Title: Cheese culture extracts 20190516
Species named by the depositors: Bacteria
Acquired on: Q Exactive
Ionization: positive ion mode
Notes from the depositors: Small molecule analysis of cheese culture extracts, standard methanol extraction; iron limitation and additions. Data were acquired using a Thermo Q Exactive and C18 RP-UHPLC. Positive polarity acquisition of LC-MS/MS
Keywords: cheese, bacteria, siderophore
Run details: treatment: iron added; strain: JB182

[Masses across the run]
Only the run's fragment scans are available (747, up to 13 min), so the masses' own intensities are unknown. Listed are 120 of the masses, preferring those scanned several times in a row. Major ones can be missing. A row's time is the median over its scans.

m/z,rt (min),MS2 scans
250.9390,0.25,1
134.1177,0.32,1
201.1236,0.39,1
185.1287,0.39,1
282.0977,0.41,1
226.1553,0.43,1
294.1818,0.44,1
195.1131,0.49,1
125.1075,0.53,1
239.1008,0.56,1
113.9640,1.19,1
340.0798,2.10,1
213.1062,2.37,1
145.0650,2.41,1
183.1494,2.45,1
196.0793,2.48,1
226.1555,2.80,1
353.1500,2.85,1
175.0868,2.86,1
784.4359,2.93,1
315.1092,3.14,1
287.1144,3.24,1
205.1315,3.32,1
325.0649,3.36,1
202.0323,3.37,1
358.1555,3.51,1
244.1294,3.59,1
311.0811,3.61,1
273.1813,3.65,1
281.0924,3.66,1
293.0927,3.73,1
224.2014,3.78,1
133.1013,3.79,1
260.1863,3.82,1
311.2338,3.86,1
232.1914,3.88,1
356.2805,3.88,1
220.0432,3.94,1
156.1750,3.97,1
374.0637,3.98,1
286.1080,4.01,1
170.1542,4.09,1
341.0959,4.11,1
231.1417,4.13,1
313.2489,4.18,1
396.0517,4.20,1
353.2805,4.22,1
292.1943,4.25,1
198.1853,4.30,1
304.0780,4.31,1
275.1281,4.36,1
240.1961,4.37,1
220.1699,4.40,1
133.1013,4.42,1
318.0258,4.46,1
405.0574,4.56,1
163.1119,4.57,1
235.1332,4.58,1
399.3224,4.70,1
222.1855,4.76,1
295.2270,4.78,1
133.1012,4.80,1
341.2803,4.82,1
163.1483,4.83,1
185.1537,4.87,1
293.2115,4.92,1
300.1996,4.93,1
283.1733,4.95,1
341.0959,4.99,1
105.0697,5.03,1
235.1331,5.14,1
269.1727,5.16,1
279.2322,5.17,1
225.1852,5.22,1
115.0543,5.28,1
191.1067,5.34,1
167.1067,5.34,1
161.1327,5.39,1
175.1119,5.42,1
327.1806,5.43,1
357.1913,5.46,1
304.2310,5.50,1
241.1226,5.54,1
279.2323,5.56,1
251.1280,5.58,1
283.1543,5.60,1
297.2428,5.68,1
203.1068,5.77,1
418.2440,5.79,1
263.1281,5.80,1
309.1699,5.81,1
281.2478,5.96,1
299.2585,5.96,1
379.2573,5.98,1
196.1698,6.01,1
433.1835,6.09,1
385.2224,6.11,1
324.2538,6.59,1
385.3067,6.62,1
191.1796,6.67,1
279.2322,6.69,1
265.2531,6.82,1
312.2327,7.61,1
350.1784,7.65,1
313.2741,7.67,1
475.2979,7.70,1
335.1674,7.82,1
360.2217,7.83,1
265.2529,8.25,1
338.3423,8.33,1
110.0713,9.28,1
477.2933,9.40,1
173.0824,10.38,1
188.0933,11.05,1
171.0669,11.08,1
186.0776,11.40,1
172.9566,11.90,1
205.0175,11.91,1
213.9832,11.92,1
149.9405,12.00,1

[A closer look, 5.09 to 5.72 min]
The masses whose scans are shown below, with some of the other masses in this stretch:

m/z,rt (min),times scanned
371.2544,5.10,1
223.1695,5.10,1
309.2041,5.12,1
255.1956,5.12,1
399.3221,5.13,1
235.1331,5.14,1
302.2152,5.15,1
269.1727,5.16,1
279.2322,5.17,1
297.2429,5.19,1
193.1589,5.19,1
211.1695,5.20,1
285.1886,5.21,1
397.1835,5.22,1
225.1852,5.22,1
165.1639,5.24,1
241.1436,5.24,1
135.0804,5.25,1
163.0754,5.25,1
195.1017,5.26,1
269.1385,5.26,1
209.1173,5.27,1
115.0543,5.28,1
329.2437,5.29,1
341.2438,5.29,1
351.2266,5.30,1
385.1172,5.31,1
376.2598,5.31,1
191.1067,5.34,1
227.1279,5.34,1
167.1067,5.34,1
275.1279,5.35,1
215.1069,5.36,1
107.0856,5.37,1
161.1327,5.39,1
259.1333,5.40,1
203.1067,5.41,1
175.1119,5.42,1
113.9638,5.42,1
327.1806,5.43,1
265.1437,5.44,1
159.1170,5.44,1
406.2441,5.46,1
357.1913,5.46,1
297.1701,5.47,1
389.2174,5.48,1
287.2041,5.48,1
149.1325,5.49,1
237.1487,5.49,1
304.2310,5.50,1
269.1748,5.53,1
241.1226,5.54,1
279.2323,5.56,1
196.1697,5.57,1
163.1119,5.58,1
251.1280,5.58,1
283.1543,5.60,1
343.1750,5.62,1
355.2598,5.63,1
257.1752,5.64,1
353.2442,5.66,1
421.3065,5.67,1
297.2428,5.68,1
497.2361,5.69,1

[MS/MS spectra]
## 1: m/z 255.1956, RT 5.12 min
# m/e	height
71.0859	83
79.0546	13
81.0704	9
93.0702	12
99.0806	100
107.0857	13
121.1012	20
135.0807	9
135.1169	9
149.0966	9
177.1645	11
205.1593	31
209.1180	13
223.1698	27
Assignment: Ion formula C15H27O3+; adduct and structure open.
Peak assignments:
- 71.0859: C5H11+ loss of C10H16O3
- 79.0546: C6H7+ loss of C9H20O3
- 81.0704: C6H9+ loss of C9H18O3
- 93.0702: C7H9+ loss of C8H18O3
- 99.0806: C6H11O+ loss of C9H16O2
- 107.0857: C8H11+ loss of C7H16O3
- 121.1012: C9H13+ loss of C6H14O3
- 135.0807: C9H11O+
- 135.1169: C10H15+ loss of C5H12O3
- 177.1645: C13H21+ loss of C2H6O3
- 205.1593: C14H21O+
- 223.1698: C14H23O2+ loss of CH4O

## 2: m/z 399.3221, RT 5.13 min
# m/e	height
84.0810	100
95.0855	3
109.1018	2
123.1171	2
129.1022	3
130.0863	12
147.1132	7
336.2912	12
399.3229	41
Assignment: C22H43N2O4+; most likely C22H42N2O4 as [M+H]+. No structure assigned. Class: Carboxylic acids and derivatives.
Peak assignments:
- 84.0810: C5H10N+
- 130.0863: C6H12NO2+
- 147.1132: C6H15N2O2+
- 336.2912: C21H38NO2+ loss of CH5NO2
- 399.3229: C22H43N2O4+ precursor

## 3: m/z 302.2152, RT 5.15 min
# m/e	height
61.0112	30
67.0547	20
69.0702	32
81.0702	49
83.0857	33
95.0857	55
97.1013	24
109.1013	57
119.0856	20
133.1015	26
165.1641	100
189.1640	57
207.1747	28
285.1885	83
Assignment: Best ion formula, uncertain: C16H32NO2S+.
Peak assignments:
- 61.0112: C2H5S+
- 67.0547: C5H7+
- 69.0702: C5H9+
- 81.0702: C6H9+
- 83.0857: C6H11+
- 95.0857: C7H11+
- 97.1013: C7H13+
- 109.1013: C8H13+ loss of C8H19NO2S
- 119.0856: C9H11+
- 133.1015: C10H13+
- 165.1641: C12H21+ loss of C4H11NO2S
- 189.1640: C14H21+
- 207.1747: C14H23O+
- 285.1885: C16H29O2S+ loss of NH3

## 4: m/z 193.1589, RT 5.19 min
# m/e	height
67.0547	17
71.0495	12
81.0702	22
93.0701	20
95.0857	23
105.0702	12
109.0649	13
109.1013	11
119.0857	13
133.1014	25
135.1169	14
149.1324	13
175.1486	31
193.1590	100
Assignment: Ion formula C13H21O+; adduct and structure open.
Peak assignments:
- 67.0547: C5H7+ loss of C8H14O
- 71.0495: C4H7O+ loss of C9H14
- 81.0702: C6H9+ loss of C7H12O
- 93.0701: C7H9+ loss of C6H12O
- 95.0857: C7H11+ loss of C6H10O
- 105.0702: C8H9+ loss of C5H12O
- 109.0649: C7H9O+ loss of C6H12
- 109.1013: C8H13+ loss of C5H8O
- 119.0857: C9H11+ loss of C4H10O
- 133.1014: C10H13+ loss of C3H8O
- 135.1169: C10H15+ loss of C3H6O
- 149.1324: C11H17+ loss of C2H4O
- 175.1486: C13H19+ loss of H2O
- 193.1590: C13H21O+ precursor

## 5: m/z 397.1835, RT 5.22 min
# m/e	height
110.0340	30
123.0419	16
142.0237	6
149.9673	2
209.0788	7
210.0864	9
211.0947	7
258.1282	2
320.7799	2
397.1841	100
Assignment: Best ion formula, uncertain: C18H30NaO8+.
Candidates for C18H30O8 [M+Na]+, with the chance of each:
- 38% tetraethyl hexane-1,1,6,6-tetracarboxylate, CCOC(=O)C(CCCCC(C(=O)OCC)C(=O)OCC)C(=O)OCC
- 62% something else
Peak assignments:
- 123.0419: C5H8NaO2+
- 209.0788: C9H14NaO4+ loss of C9H16O4
- 211.0947: C9H16NaO4+ loss of C9H14O4
- 397.1841: C18H30NaO8+ precursor

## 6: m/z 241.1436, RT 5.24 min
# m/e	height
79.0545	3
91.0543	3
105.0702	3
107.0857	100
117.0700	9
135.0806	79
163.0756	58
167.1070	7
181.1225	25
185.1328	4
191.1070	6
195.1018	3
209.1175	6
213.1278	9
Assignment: C13H21O4+; most likely C13H20O4 as [M+H]+. No structure assigned.
Peak assignments:
- 107.0857: C8H11+ loss of C5H10O4
- 117.0700: C9H9+
- 135.0806: C9H11O+ loss of C4H10O3
- 163.0756: C10H11O2+
- 167.1070: C10H15O2+ loss of C3H6O2
- 181.1225: C11H17O2+ loss of C2H4O2
- 191.1070: C12H15O2+
- 209.1175: C12H17O3+ loss of CH4O

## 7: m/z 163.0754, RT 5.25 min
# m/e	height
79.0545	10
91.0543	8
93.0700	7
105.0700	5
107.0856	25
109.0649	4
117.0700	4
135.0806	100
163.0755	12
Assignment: Ion formula C10H11O2+; adduct and structure open.
Peak assignments:
- 79.0545: C6H7+ loss of C4H4O2
- 91.0543: C7H7+ loss of C3H4O2
- 93.0700: C7H9+ loss of C3H2O2
- 105.0700: C8H9+ loss of C2H2O2
- 107.0856: C8H11+ loss of C2O2
- 117.0700: C9H9+ loss of CH2O2
- 135.0806: C9H11O+ loss of CO
- 163.0755: C10H11O2+ precursor

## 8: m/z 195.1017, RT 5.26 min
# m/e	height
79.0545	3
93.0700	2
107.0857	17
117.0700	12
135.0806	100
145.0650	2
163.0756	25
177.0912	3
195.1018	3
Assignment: Ion formula C11H15O3+; adduct and structure open.
Peak assignments:
- 107.0857: C8H11+ loss of C3H4O3
- 117.0700: C9H9+ loss of C2H6O3
- 135.0806: C9H11O+ loss of C2H4O2
- 163.0756: C10H11O2+ loss of CH4O
- 195.1018: C11H15O3+ precursor

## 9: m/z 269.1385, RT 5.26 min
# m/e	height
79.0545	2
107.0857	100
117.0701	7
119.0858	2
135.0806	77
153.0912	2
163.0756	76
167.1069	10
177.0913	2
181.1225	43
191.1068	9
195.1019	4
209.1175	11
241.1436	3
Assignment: Ion formula C14H21O5+; adduct and structure open.
Peak assignments:
- 107.0857: C8H11+ loss of C6H10O5
- 117.0701: C9H9+ loss of C5H12O5
- 135.0806: C9H11O+ loss of C5H10O4
- 163.0756: C10H11O2+ loss of C4H10O3
- 167.1069: C10H15O2+ loss of C4H6O3
- 181.1225: C11H17O2+ loss of C3H4O3
- 191.1068: C12H15O2+ loss of C2H6O3
- 195.1019: C11H15O3+ loss of C3H6O2
- 209.1175: C12H17O3+ loss of C2H4O2

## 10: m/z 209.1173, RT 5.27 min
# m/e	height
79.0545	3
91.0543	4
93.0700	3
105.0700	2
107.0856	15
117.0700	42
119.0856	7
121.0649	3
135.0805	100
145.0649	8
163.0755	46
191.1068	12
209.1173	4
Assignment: Ion formula C12H17O3+; adduct and structure open.
Peak assignments:
- 91.0543: C7H7+ loss of C5H10O3
- 107.0856: C8H11+ loss of C4H6O3
- 117.0700: C9H9+ loss of C3H8O3
- 119.0856: C9H11+ loss of C3H6O3
- 135.0805: C9H11O+ loss of C3H6O2
- 145.0649: C10H9O+
- 163.0755: C10H11O2+ loss of C2H6O
- 191.1068: C12H15O2+ loss of H2O
- 209.1173: C12H17O3+ precursor

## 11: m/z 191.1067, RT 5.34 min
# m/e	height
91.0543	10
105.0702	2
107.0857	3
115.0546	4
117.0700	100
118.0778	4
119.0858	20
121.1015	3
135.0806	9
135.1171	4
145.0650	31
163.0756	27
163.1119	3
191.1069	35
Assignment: Ion formula C12H15O2+; adduct and structure open.
Peak assignments:
- 91.0543: C7H7+ loss of C5H8O2
- 117.0700: C9H9+ loss of C3H6O2
- 119.0858: C9H11+ loss of C3H4O2
- 135.0806: C9H11O+ loss of C3H4O
- 135.1171: C10H15+ loss of C2O2
- 145.0650: C10H9O+ loss of C2H6O
- 163.0756: C10H11O2+ loss of C2H4
- 191.1069: C12H15O2+ precursor

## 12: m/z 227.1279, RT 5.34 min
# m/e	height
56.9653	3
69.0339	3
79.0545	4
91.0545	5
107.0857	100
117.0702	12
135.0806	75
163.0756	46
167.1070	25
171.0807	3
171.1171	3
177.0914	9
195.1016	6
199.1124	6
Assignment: C12H19O4+; most likely C12H18O4 as [M+H]+. No structure assigned.
Peak assignments:
- 79.0545: C6H7+ loss of C6H12O4
- 91.0545: C7H7+ loss of C5H12O4
- 107.0857: C8H11+ loss of C4H8O4
- 117.0702: C9H9+
- 135.0806: C9H11O+ loss of C3H8O3
- 163.0756: C10H11O2+
- 167.1070: C10H15O2+ loss of C2H4O2
- 177.0914: C11H13O2+
- 195.1016: C11H15O3+ loss of CH4O

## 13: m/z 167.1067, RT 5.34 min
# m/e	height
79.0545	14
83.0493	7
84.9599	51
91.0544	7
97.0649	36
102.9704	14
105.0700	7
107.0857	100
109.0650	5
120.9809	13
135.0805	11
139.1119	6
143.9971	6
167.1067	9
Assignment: Ion formula C10H15O2+; adduct and structure open.
Peak assignments:
- 79.0545: C6H7+ loss of C4H8O2
- 83.0493: C5H7O+ loss of C5H8O
- 91.0544: C7H7+ loss of C3H8O2
- 97.0649: C6H9O+ loss of C4H6O
- 105.0700: C8H9+ loss of C2H6O2
- 107.0857: C8H11+ loss of C2H4O2
- 109.0650: C7H9O+ loss of C3H6O
- 135.0805: C9H11O+ loss of CH4O
- 139.1119: C9H15O+ loss of CO
- 167.1067: C10H15O2+ precursor

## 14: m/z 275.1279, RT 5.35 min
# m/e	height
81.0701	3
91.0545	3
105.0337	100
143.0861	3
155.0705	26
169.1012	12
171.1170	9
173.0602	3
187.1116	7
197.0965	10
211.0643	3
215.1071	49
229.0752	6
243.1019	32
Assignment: Ion formula C16H19O4+; adduct and structure open.
Peak assignments:
- 105.0337: C7H5O+ loss of C9H14O3
- 155.0705: C8H11O3+ loss of C8H8O
- 169.1012: C13H13+ loss of C3H6O4
- 171.1170: C13H15+ loss of C3H4O4
- 187.1116: C13H15O+ loss of C3H4O3
- 197.0965: C14H13O+ loss of C2H6O3
- 215.1071: C14H15O2+ loss of C2H4O2
- 243.1019: C15H15O3+ loss of CH4O

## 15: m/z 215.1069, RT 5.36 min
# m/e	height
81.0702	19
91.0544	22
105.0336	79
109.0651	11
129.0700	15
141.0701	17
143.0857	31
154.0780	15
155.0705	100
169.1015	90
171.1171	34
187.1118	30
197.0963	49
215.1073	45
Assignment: Ion formula C14H15O2+; adduct and structure open.
Candidates for C14H14O2 [M+H]+, with the chance of each:
- 7% 4-methyl-2-phenyl-3-prop-2-enyl-2H-furan-5-one, C=CCC1=C(C)C(=O)OC1c1ccccc1
- 3% 3-phenyl-4,5,6,7-tetrahydro-3H-2-benzofuran-1-one, O=C1OC(c2ccccc2)C2=C1CCCC2
- 90% something else
Peak assignments:
- 81.0702: C6H9+ loss of C8H6O2
- 91.0544: C7H7+ loss of C7H8O2
- 105.0336: C7H5O+ loss of C7H10O
- 109.0651: C7H9O+ loss of C7H6O
- 129.0700: C10H9+ loss of C4H6O2
- 141.0701: C11H9+ loss of C3H6O2
- 143.0857: C11H11+ loss of C3H4O2
- 154.0780: C12H10+•
- 169.1015: C13H13+ loss of CH2O2
- 171.1171: C13H15+ loss of CO2
- 187.1118: C13H15O+ loss of CO
- 197.0963: C14H13O+ loss of H2O
- 215.1073: C14H15O2+ precursor

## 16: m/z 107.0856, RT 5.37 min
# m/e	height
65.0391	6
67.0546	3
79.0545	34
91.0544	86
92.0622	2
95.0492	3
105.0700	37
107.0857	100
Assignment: Ion formula C8H11+; adduct and structure open.
Peak assignments:
- 65.0391: C5H5+ loss of C3H6
- 79.0545: C6H7+ loss of C2H4
- 91.0544: C7H7+ loss of CH4
- 107.0857: C8H11+ precursor

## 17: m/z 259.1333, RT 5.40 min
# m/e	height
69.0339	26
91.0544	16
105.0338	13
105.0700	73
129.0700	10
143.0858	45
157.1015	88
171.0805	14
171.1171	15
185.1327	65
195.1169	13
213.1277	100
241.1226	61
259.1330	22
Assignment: C16H19O3+; most likely C16H18O3 as [M+H]+. No structure assigned.
Peak assignments:
- 69.0339: C4H5O+ loss of C12H14O2
- 91.0544: C7H7+ loss of C9H12O3
- 105.0338: C7H5O+ loss of C9H14O2
- 105.0700: C8H9+ loss of C8H10O3
- 129.0700: C10H9+ loss of C6H10O3
- 143.0858: C11H11+ loss of C5H8O3
- 157.1015: C12H13+ loss of C4H6O3
- 171.0805: C12H11O+ loss of C4H8O2
- 171.1171: C13H15+ loss of C3H4O3
- 185.1327: C14H17+ loss of C2H2O3
- 195.1169: C15H15+ loss of CH2O2 + H2O
- 213.1277: C15H17O+ loss of CH2O2
- 241.1226: C16H17O2+ loss of H2O
- 259.1330: C16H19O3+ precursor

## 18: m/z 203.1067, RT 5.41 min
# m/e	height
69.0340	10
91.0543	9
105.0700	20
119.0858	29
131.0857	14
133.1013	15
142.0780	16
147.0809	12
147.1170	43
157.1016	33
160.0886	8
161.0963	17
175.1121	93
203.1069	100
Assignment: Ion formula C13H15O2+; adduct and structure open.
Peak assignments:
- 69.0340: C4H5O+ loss of C9H10O
- 91.0543: C7H7+ loss of C6H8O2
- 105.0700: C8H9+ loss of C5H6O2
- 119.0858: C9H11+ loss of C4H4O2
- 131.0857: C10H11+ loss of C3H4O2
- 133.1013: C10H13+ loss of C3H2O2
- 142.0780: C11H10+•
- 147.0809: C10H11O+ loss of C3H4O
- 147.1170: C11H15+ loss of C2O2
- 157.1016: C12H13+ loss of CH2O2
- 161.0963: C11H13O+ loss of C2H2O
- 175.1121: C12H15O+ loss of CO
- 203.1069: C13H15O2+ precursor

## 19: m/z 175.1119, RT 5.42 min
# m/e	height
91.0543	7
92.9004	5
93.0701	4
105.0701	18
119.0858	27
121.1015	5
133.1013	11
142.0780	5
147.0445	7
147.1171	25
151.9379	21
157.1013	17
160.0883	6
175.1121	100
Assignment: Ion formula C12H15O+; adduct and structure open.
Peak assignments:
- 91.0543: C7H7+ loss of C5H8O
- 93.0701: C7H9+ loss of C5H6O
- 105.0701: C8H9+ loss of C4H6O
- 119.0858: C9H11+ loss of C3H4O
- 121.1015: C9H13+ loss of C3H2O
- 133.1013: C10H13+ loss of C2H2O
- 142.0780: C11H10+•
- 147.1171: C11H15+ loss of CO
- 157.1013: C12H13+ loss of H2O
- 160.0883: C11H12O+•
- 175.1121: C12H15O+ precursor

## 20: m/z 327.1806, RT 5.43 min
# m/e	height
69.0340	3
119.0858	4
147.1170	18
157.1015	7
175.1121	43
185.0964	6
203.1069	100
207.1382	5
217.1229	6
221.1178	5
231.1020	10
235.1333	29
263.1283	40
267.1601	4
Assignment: C17H27O6+; most likely C17H26O6 as [M+H]+. No structure assigned.
Peak assignments:
- 119.0858: C9H11+
- 147.1170: C11H15+ loss of C6H12O6
- 157.1015: C12H13+
- 175.1121: C12H15O+ loss of C5H12O5
- 207.1382: C13H19O2+ loss of C4H8O4
- 217.1229: C14H17O2+
- 221.1178: C13H17O3+ loss of C4H10O3
- 231.1020: C14H15O3+
- 235.1333: C14H19O3+ loss of C3H8O3
- 263.1283: C15H19O4+

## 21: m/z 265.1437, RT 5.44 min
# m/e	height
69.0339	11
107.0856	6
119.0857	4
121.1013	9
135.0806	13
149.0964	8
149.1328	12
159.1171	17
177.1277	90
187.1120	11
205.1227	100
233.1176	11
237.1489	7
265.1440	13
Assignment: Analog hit: Genipin | COC(=O)C1=COC(O)C2C(CO)=CCC12 | [M+H-H2O]+ | delta +56.0626 | +C4H8. (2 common, 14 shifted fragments) That gives C15H21O4+. The link is tentative.
Peak assignments:
- 135.0806: C9H11O+ loss of C6H10O3
- 149.1328: C11H17+ loss of C4H4O4
- 159.1171: C12H15+ loss of C3H6O4
- 177.1277: C12H17O+ loss of C3H4O3
- 187.1120: C13H15O+ loss of C2H6O3
- 205.1227: C13H17O2+ loss of C2H4O2
- 233.1176: C14H17O3+ loss of CH4O
- 237.1489: C14H21O3+ loss of CO
- 265.1440: C15H21O4+ precursor

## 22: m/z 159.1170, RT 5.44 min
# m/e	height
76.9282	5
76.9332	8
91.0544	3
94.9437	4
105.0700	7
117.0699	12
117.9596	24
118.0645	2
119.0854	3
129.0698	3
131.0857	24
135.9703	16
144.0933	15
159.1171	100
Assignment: Ion formula C12H15+; adduct and structure open.
Peak assignments:
- 91.0544: C7H7+ loss of C5H8
- 105.0700: C8H9+ loss of C4H6
- 117.0699: C9H9+ loss of C3H6
- 119.0854: C9H11+ loss of C3H4
- 129.0698: C10H9+ loss of C2H6
- 131.0857: C10H11+ loss of C2H4
- 144.0933: C11H12+•
- 159.1171: C12H15+ precursor

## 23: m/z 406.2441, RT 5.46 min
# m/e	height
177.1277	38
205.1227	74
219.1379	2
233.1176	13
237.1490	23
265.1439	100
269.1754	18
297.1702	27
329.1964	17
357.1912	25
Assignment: C19H36NO8+; most likely C19H32O8 as [M+NH4]+. No structure assigned. Class: Carboxylic acids and derivatives.
Peak assignments:
- 177.1277: C12H17O+
- 205.1227: C13H17O2+
- 269.1754: C15H25O4+ loss of C4H11NO4
- 297.1702: C16H25O5+
- 329.1964: C17H29O6+ loss of C2H7NO2
- 357.1912: C18H29O7+

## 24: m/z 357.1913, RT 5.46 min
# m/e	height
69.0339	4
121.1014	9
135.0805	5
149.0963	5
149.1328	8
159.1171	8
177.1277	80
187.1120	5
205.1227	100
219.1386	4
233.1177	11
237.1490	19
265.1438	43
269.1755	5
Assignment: C18H29O7+; most likely C18H28O7 as [M+H]+. No structure assigned.
Peak assignments:
- 121.1014: C9H13+
- 135.0805: C9H11O+
- 149.0963: C10H13O+
- 149.1328: C11H17+
- 159.1171: C12H15+ loss of C6H14O7
- 177.1277: C12H17O+ loss of C6H12O6
- 187.1120: C13H15O+
- 205.1227: C13H17O2+ loss of C5H12O5
- 219.1386: C14H19O2+ loss of C4H10O5
- 237.1490: C14H21O3+ loss of C4H8O4
- 265.1438: C15H21O4+ loss of C3H8O3
- 269.1755: C15H25O4+ loss of C3H4O3

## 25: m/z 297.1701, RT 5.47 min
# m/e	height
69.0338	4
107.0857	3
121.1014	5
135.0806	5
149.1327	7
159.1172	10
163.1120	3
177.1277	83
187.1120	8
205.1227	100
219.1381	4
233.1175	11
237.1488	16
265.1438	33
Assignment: C16H25O5+; most likely C16H24O5 as [M+H]+. No structure assigned.
Peak assignments:
- 69.0338: C4H5O+
- 121.1014: C9H13+ loss of C7H12O5
- 135.0806: C9H11O+ loss of C7H14O4
- 149.1327: C11H17+ loss of C5H8O5
- 159.1172: C12H15+ loss of C4H10O5
- 177.1277: C12H17O+ loss of C4H8O4
- 187.1120: C13H15O+
- 205.1227: C13H17O2+ loss of C3H8O3
- 233.1175: C14H17O3+
- 237.1488: C14H21O3+ loss of C2H4O2
- 265.1438: C15H21O4+ loss of CH4O

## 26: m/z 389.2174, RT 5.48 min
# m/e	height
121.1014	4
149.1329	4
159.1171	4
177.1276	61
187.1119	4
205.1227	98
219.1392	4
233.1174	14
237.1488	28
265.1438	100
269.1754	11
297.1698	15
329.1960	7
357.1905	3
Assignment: Elutes with scan 23, and the two masses fit one molecule, C19H32O8, as [M+NH4]+ there and [M+H]+ here. The ion is then C19H33O8+.
Peak assignments:
- 121.1014: C9H13+
- 149.1329: C11H17+
- 177.1276: C12H17O+
- 205.1227: C13H17O2+
- 237.1488: C14H21O3+ loss of C5H12O5
- 269.1754: C15H25O4+ loss of C4H8O4
- 297.1698: C16H25O5+ loss of C3H8O3
- 329.1960: C17H29O6+ loss of C2H4O2

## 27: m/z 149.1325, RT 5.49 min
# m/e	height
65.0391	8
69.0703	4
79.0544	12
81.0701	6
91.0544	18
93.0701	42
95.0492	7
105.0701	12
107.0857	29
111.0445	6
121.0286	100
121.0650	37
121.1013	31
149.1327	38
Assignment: Ion formula C11H17+; adduct and structure open.
Peak assignments:
- 65.0391: C5H5+ loss of C6H12
- 69.0703: C5H9+ loss of C6H8
- 79.0544: C6H7+ loss of C5H10
- 81.0701: C6H9+ loss of C5H8
- 91.0544: C7H7+ loss of C4H10
- 93.0701: C7H9+ loss of C4H8
- 105.0701: C8H9+ loss of C3H8
- 107.0857: C8H11+ loss of C3H6
- 121.1013: C9H13+ loss of C2H4
- 149.1327: C11H17+ precursor

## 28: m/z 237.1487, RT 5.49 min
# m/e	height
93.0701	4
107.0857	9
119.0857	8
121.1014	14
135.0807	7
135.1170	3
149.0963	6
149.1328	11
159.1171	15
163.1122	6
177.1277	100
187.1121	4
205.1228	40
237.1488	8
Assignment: Ion formula C14H21O3+; adduct and structure open.
Peak assignments:
- 93.0701: C7H9+ loss of C7H12O3
- 107.0857: C8H11+ loss of C6H10O3
- 119.0857: C9H11+ loss of C5H10O3
- 121.1014: C9H13+ loss of C5H8O3
- 135.0807: C9H11O+ loss of C5H10O2
- 149.0963: C10H13O+ loss of C4H8O2
- 149.1328: C11H17+ loss of C3H4O3
- 159.1171: C12H15+ loss of C2H6O3
- 163.1122: C11H15O+ loss of C3H6O2
- 177.1277: C12H17O+ loss of C2H4O2
- 187.1121: C13H15O+
- 205.1228: C13H17O2+ loss of CH4O
- 237.1488: C14H21O3+ precursor

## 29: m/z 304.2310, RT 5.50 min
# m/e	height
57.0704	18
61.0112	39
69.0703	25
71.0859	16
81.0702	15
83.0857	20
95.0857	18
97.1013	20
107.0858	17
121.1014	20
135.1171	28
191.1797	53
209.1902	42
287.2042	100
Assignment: Ion formula C16H34NO2S+; adduct and structure open.
Peak assignments:
- 57.0704: C4H9+
- 61.0112: C2H5S+
- 69.0703: C5H9+
- 71.0859: C5H11+
- 81.0702: C6H9+
- 83.0857: C6H11+
- 95.0857: C7H11+
- 97.1013: C7H13+
- 107.0858: C8H11+
- 121.1014: C9H13+
- 135.1171: C10H15+
- 191.1797: C14H23+
- 209.1902: C14H25O+
- 287.2042: C16H31O2S+ loss of NH3

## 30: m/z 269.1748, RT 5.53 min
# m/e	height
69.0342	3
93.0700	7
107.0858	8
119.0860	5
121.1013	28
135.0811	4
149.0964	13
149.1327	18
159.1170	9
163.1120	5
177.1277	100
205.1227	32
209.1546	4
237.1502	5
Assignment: C15H25O4+; most likely C15H24O4 as [M+H]+. No structure assigned.
Peak assignments:
- 93.0700: C7H9+ loss of C8H16O4
- 107.0858: C8H11+ loss of C7H14O4
- 119.0860: C9H11+ loss of C6H14O4
- 121.1013: C9H13+ loss of C6H12O4
- 135.0811: C9H11O+ loss of C6H14O3
- 149.0964: C10H13O+ loss of C5H12O3
- 149.1327: C11H17+ loss of C4H8O4
- 159.1170: C12H15+
- 163.1120: C11H15O+ loss of C4H10O3
- 177.1277: C12H17O+ loss of C3H8O3
- 205.1227: C13H17O2+
- 209.1546: C13H21O2+ loss of C2H4O2

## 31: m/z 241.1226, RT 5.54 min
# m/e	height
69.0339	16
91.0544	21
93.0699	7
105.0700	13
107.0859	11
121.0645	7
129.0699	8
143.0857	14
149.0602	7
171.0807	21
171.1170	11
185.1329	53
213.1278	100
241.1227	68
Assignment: Ion formula C16H17O2+; adduct and structure open.
Peak assignments:
- 69.0339: C4H5O+ loss of C12H12O
- 91.0544: C7H7+ loss of C9H10O2
- 93.0699: C7H9+ loss of C9H8O2
- 105.0700: C8H9+ loss of C8H8O2
- 107.0859: C8H11+ loss of C8H6O2
- 121.0645: C8H9O+ loss of C8H8O
- 129.0699: C10H9+ loss of C6H8O2
- 143.0857: C11H11+ loss of C5H6O2
- 149.0602: C9H9O2+ loss of C7H8
- 171.0807: C12H11O+ loss of C4H6O
- 171.1170: C13H15+ loss of C3H2O2
- 185.1329: C14H17+ loss of C2O2
- 213.1278: C15H17O+ loss of CO
- 241.1227: C16H17O2+ precursor

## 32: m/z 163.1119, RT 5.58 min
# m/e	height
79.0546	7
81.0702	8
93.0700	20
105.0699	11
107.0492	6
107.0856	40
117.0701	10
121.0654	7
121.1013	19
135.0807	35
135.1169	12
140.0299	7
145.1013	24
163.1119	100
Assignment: Ion formula C11H15O+; adduct and structure open.
Peak assignments:
- 79.0546: C6H7+ loss of C5H8O
- 81.0702: C6H9+ loss of C5H6O
- 93.0700: C7H9+ loss of C4H6O
- 105.0699: C8H9+ loss of C3H6O
- 107.0492: C7H7O+ loss of C4H8
- 107.0856: C8H11+ loss of C3H4O
- 117.0701: C9H9+ loss of C2H6O
- 121.0654: C8H9O+ loss of C3H6
- 121.1013: C9H13+ loss of C2H2O
- 135.0807: C9H11O+ loss of C2H4
- 135.1169: C10H15+ loss of CO
- 145.1013: C11H13+ loss of H2O
- 163.1119: C11H15O+ precursor

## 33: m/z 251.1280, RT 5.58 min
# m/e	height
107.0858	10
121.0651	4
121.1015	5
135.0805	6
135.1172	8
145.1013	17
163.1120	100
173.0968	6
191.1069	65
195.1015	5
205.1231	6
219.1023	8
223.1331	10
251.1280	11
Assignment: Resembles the [M+H-H2O]+ spectrum of Genipin (COC(=O)C1=COC(O)C2C(CO)=CCC12, m/z 209.0808); the precursor differs by +C3H6. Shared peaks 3, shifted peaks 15. That gives C14H19O4+. The scaffold is a hypothesis.
Peak assignments:
- 121.0651: C8H9O+ loss of C6H10O3
- 121.1015: C9H13+ loss of C5H6O4
- 135.0805: C9H11O+ loss of C5H8O3
- 135.1172: C10H15+ loss of C4H4O4
- 145.1013: C11H13+ loss of C3H6O4
- 163.1120: C11H15O+ loss of C3H4O3
- 173.0968: C12H13O+ loss of C2H6O3
- 191.1069: C12H15O2+ loss of C2H4O2
- 205.1231: C13H17O2+ loss of CH2O2
- 219.1023: C13H15O3+ loss of CH4O
- 223.1331: C13H19O3+ loss of CO
- 251.1280: C14H19O4+ precursor

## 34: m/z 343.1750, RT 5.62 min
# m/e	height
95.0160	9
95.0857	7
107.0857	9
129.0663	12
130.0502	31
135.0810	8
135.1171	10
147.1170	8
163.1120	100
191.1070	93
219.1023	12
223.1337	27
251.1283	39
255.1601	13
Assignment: Precursor loses C6H12O6 to 163.1120. By mass alone: 163.1120 C11H15O+, 147.1170 C11H15+, 135.1171 C10H15+, 135.0810 C9H11O+, 130.0502 C5H8NO3+, 129.0663 C5H9N2O2+, 107.0857 C8H11+, 95.0857 C7H11+. Ranked ion formulas (unconfirmed): C17H27O7+ 0.27. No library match.

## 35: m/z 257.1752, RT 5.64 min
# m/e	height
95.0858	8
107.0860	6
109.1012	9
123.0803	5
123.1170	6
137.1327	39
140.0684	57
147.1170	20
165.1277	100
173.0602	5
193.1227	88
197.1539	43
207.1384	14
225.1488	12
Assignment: C14H25O4+; most likely C14H24O4 as [M+H]+. No structure assigned.
Peak assignments:
- 95.0858: C7H11+ loss of C7H14O4
- 107.0860: C8H11+ loss of C6H14O4
- 109.1012: C8H13+ loss of C6H12O4
- 123.0803: C8H11O+ loss of C6H14O3
- 123.1170: C9H15+ loss of C5H10O4
- 137.1327: C10H17+ loss of C4H8O4
- 147.1170: C11H15+
- 165.1277: C11H17O+ loss of C3H8O3
- 193.1227: C12H17O2+
- 197.1539: C12H21O2+ loss of C2H4O2
- 207.1384: C13H19O2+
- 225.1488: C13H21O3+ loss of CH4O

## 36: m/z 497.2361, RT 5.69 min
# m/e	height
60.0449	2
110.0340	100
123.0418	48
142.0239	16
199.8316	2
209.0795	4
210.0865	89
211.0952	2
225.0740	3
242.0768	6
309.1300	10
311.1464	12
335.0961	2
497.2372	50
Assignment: Formula: undetermined. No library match.

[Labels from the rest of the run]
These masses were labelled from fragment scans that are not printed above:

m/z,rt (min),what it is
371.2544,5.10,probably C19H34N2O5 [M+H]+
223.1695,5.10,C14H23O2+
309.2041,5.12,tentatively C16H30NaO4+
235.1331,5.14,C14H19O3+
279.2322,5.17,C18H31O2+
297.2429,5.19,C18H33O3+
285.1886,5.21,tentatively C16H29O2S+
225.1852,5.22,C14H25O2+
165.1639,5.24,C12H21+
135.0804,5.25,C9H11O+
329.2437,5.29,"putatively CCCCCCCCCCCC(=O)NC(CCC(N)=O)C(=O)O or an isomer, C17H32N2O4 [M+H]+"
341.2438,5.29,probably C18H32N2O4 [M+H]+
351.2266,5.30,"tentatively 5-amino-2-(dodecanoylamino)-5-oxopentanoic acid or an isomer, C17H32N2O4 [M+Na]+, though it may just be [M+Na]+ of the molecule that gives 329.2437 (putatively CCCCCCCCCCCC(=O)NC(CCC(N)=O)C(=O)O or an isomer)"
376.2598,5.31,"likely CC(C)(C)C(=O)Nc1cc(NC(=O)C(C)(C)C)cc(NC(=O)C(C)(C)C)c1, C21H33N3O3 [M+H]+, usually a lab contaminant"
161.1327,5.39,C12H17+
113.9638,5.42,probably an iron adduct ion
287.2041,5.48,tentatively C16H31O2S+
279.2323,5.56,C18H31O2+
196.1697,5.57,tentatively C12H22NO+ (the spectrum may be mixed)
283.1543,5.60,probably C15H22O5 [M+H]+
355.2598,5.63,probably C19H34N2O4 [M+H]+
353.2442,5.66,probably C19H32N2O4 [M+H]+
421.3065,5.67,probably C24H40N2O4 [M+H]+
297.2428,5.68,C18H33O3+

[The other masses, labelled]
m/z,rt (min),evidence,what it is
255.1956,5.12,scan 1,C15H27O3+
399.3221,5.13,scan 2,probably C22H42N2O4 [M+H]+
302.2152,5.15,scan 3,tentatively C16H32NO2S+
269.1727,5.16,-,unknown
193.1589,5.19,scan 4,C13H21O+
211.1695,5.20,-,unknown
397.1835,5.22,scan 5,tentatively C18H30NaO8+
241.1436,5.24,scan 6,probably C13H20O4 [M+H]+
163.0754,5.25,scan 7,C10H11O2+
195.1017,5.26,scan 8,C11H15O3+
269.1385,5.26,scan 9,C14H21O5+
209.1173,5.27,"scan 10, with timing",probably [M+H-H2O]+ of the molecule that gives 227.1279 (C12H18O4)
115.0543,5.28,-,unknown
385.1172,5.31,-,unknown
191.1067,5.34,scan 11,C12H15O2+
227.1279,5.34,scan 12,probably C12H18O4 [M+H]+
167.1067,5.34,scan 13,C10H15O2+
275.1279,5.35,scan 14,C16H19O4+
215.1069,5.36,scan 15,C14H15O2+
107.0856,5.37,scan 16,C8H11+
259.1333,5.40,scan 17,probably C16H18O3 [M+H]+
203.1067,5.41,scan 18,C13H15O2+
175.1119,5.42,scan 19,C12H15O+
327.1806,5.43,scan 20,probably C17H26O6 [M+H]+
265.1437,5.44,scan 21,C15H21O4+
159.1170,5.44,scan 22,C12H15+
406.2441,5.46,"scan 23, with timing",probably [M+NH4]+ of the molecule that gives 389.2174 (C19H32O8)
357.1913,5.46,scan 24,probably C18H28O7 [M+H]+
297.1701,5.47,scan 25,probably C16H24O5 [M+H]+
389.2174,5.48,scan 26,probably C19H32O8 [M+H]+
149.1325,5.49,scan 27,C11H17+
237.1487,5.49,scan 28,C14H21O3+
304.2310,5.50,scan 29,C16H34NO2S+
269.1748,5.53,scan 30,probably C15H24O4 [M+H]+
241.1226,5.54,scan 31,C16H17O2+
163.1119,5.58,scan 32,C11H15O+
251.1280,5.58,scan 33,C14H19O4+
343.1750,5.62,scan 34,unknown
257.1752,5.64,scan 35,probably C14H24O4 [M+H]+
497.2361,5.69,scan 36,unknown

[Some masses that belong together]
- At 5.34 min, 2 masses probably come from one molecule, C12H18O4: 227.1279 [M+H]+ and 209.1173 [M+H-H2O]+.
- At 5.48 min, 2 masses probably come from one molecule, C19H32O8: 389.2174 [M+H]+ and 406.2441 [M+NH4]+.